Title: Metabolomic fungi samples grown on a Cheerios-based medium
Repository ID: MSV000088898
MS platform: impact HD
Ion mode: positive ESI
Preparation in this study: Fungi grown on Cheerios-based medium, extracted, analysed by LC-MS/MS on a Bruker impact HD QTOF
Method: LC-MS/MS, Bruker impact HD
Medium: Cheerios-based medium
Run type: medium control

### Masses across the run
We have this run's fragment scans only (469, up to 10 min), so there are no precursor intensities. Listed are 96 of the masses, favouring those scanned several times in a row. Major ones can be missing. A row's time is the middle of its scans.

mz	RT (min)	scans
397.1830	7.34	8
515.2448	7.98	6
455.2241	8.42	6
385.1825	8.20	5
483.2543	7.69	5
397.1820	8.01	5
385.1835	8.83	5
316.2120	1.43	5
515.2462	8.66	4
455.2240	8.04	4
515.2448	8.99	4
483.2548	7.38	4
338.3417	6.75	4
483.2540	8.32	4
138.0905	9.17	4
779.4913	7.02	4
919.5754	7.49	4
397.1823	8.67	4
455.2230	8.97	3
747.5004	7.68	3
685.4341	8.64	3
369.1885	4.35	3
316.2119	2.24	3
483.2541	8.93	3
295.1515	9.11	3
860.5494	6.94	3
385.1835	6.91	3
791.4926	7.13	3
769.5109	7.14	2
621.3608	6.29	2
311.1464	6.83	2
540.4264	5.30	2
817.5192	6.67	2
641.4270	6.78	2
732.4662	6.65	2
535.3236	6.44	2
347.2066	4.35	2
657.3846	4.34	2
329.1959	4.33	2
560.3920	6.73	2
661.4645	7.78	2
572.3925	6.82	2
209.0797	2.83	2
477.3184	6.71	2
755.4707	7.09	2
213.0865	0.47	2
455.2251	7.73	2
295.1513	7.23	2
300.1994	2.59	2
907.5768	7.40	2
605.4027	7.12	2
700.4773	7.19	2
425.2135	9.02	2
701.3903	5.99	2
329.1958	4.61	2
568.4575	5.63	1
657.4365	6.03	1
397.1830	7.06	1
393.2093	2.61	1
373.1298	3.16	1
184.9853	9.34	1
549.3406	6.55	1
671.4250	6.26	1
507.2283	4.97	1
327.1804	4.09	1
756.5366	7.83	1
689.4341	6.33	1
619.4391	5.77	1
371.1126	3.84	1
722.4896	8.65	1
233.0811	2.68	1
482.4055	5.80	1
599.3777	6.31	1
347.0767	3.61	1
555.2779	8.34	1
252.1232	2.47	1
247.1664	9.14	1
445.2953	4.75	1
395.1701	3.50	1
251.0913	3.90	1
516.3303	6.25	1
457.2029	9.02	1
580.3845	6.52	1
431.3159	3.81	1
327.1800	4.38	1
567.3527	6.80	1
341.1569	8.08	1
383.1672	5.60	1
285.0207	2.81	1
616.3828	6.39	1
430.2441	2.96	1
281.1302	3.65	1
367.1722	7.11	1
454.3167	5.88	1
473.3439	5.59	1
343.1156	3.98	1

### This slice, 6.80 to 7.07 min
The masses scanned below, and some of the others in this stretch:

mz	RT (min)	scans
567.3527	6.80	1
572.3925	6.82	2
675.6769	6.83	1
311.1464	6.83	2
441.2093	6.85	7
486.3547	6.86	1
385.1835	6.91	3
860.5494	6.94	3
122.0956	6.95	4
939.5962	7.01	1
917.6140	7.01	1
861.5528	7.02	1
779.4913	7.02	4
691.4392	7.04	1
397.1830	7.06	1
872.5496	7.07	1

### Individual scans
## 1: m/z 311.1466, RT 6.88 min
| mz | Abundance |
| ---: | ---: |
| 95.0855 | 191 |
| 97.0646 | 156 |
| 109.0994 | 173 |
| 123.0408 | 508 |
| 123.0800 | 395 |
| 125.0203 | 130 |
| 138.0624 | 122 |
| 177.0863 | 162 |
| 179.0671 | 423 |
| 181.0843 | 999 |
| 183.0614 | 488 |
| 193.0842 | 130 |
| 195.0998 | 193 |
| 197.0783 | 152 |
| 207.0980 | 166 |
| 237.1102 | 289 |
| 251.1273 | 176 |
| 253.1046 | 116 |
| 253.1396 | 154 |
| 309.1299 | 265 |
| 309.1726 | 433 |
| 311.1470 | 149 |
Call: C14H24NaO6+; most likely C14H24O6 as [M+Na]+. No structure assigned. This scan alone may not settle the call.
Peak assignments:
311.1470 precursor
253.1396 C12H22NaO4+
253.1046 C11H18NaO5+
251.1273 C14H19O4+
207.0980 C10H16NaO3+
183.0614 C7H12NaO4+
179.0671 C8H12NaO3+
125.0203 C4H6NaO3+
123.0800 C8H11O+
97.0646 C6H9O+
95.0855 C7H11+

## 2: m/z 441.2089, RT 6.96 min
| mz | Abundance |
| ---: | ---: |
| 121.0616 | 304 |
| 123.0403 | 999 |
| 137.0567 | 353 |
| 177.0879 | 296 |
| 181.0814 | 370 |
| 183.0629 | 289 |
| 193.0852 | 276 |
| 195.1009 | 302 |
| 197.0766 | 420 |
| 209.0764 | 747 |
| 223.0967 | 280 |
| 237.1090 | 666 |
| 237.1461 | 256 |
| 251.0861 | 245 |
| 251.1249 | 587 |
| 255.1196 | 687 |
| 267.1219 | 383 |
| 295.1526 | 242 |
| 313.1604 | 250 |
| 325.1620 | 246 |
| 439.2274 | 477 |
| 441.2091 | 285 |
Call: C20H34NaO9+; most likely C20H34O9 as [M+Na]+. No structure assigned. This scan alone may not settle the call.
Peak assignments:
441.2091 precursor
313.1604 C14H26NaO6+
295.1526 C16H23O5+
267.1219 C14H19O5+
251.1249 C12H20NaO4+
237.1461 C12H22NaO3+
223.0967 C12H15O4+
193.0852 C11H13O3+
183.0629 C7H12NaO4+
177.0879 C9H14NaO2+
121.0616 C6H10NaO+

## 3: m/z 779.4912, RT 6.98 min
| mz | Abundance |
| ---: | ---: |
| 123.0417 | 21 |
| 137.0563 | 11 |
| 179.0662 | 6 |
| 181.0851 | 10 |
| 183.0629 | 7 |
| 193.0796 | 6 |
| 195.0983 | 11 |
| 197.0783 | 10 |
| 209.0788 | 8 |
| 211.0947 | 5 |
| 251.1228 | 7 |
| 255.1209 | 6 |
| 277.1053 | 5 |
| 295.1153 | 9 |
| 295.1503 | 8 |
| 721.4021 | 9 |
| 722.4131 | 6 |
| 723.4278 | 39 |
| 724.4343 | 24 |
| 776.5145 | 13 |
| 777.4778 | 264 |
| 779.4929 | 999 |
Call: Ion formula probably C43H71O12+. Another ion of the same compound would help confirm this.

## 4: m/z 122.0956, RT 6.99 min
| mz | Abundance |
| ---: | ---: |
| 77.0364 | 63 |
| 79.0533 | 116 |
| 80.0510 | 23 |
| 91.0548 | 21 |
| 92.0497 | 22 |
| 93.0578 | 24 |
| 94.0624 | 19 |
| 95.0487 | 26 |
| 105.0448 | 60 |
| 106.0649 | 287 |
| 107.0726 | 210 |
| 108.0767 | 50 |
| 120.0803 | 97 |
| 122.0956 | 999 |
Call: C8H12N+; most likely C8H11N as [M+H]+. No structure assigned.
Ranked candidates for C8H11N [M+H]+:
0.21 2,4,6-Trimethylpyridine, Cc1cc(C)nc(C)c1
0.04 3,5-Xylidine, Cc1cc(C)cc(N)c1
0.03 2,3-Xylidine, Cc1cccc(N)c1C
0.03 2,4-Dimethylaniline, Cc1ccc(N)c(C)c1
0.69 not listed
Peak assignments:
122.0956 precursor
107.0726 C7H9N+•
106.0649 C7H8N+
92.0497 C6H6N+
91.0548 C7H7+
79.0533 C6H7+

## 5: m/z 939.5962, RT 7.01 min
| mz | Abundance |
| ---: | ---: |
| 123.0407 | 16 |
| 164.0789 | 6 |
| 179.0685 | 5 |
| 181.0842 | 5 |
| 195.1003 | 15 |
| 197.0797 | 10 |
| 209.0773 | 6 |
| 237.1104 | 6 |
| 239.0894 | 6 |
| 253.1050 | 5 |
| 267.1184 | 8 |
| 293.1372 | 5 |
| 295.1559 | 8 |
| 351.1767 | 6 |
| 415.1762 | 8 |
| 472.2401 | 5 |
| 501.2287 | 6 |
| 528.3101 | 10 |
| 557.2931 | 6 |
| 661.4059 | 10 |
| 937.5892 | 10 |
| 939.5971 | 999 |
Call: Tentatively CC(C)(C)c1cc(CCC(=O)OCC(CO)(COC(=O)CCc2cc(C(C)(C)C)c(O)c(C(C)(C)C)c2)COC(=O)CCc2cc(C(C)(C)C)c(O)c(C(C)(C)C)c2)cc(C(C)(C)C)c1O (C56H84O10, [M+Na]+). Another ion of the same compound would help confirm this.
Peak assignments:
939.5971 precursor
351.1767 C17H28NaO6+
293.1372 C16H21O5+
267.1184 C12H20NaO5+

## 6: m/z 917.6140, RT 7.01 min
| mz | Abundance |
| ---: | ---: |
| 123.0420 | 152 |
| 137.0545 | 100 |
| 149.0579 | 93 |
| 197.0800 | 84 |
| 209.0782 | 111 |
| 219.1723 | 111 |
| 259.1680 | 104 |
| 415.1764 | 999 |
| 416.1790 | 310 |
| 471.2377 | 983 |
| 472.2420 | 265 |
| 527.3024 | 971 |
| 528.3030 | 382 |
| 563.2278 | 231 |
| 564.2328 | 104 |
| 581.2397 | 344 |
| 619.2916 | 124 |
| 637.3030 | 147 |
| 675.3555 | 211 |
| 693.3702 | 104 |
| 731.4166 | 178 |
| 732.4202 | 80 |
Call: Appears at about the same time as scan 5, and together they fit one molecule, C56H84O10, as [M+Na]+ there and [M+H]+ here. The ion is then C56H85O10+.

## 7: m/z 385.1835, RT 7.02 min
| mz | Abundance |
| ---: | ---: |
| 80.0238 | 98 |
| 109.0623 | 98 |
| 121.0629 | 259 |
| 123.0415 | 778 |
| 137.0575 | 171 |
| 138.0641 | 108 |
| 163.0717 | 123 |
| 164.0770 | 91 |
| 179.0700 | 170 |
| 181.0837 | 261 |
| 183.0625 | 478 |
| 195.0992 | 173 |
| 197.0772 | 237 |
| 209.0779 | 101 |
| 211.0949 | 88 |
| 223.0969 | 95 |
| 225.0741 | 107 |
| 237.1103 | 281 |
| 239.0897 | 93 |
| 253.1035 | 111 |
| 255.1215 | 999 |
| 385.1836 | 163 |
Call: Ion formula probably C17H30NaO8+.
Peak assignments:
385.1836 precursor
253.1035 C11H18NaO5+
211.0949 C11H15O4+
183.0625 C7H12NaO4+
179.0700 C10H11O3+
163.0717 C8H12NaO2+
121.0629 C6H10NaO+
109.0623 C5H10NaO+

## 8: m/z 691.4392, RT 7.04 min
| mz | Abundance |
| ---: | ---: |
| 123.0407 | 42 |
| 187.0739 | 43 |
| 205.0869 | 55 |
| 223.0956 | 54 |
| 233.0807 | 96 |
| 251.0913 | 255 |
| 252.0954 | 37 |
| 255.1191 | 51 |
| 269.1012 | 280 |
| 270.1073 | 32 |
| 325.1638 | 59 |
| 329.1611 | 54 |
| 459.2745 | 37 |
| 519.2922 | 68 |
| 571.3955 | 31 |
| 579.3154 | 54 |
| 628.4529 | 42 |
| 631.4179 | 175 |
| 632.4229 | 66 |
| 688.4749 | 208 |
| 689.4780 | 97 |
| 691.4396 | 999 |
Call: C37H64NaO10+; most likely C37H64O10 as [M+Na]+. No structure assigned.
Peak assignments:
691.4396 precursor
519.2922 C27H44NaO8+
325.1638 C17H25O6+
269.1012 C13H17O6+
251.0913 C13H15O5+
233.0807 C13H13O4+
223.0956 C12H15O4+
187.0739 C12H11O2+

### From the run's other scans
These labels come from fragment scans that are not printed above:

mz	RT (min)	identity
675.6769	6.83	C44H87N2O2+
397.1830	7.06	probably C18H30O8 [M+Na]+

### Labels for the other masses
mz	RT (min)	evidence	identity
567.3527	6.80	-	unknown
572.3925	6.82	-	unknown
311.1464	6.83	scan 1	probably C14H24O6 [M+Na]+
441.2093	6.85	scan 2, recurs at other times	probably C20H34O9 [M+Na]+ (perhaps background, or a peak's tail)
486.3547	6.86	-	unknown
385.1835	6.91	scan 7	tentatively C17H30NaO8+
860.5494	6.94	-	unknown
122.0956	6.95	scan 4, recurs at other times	probably C8H11N [M+H]+ (perhaps background, or a peak's tail)
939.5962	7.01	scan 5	tentatively CC(C)(C)c1cc(CCC(=O)OCC(CO)(COC(=O)CCc2cc(C(C)(C)C)c(O)c(C(C)(C)C)c2)COC(=O)CCc2cc(C(C)(C)C)c(O)c(C(C)(C)C)c2)cc(C(C)(C)C)c1O, C56H84O10 [M+Na]+, usually a lab contaminant
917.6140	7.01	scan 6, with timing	probably [M+H]+ of the molecule that gives 939.5962 (C56H84O10), usually a lab contaminant
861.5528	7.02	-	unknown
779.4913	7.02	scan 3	tentatively C43H71O12+
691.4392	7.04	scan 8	probably C37H64O10 [M+Na]+
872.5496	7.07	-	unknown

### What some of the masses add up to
- At 7.01 min, 2 masses probably come from one molecule, tentatively CC(C)(C)c1cc(CCC(=O)OCC(CO)(COC(=O)CCc2cc(C(C)(C)C)c(O)c(C(C)(C)C)c2)COC(=O)CCc2cc(C(C)(C)C)c(O)c(C(C)(C)C)c2)cc(C(C)(C)C)c1O (C56H84O10), usually a lab contaminant: 939.5962 [M+Na]+ and 917.6140 [M+H]+.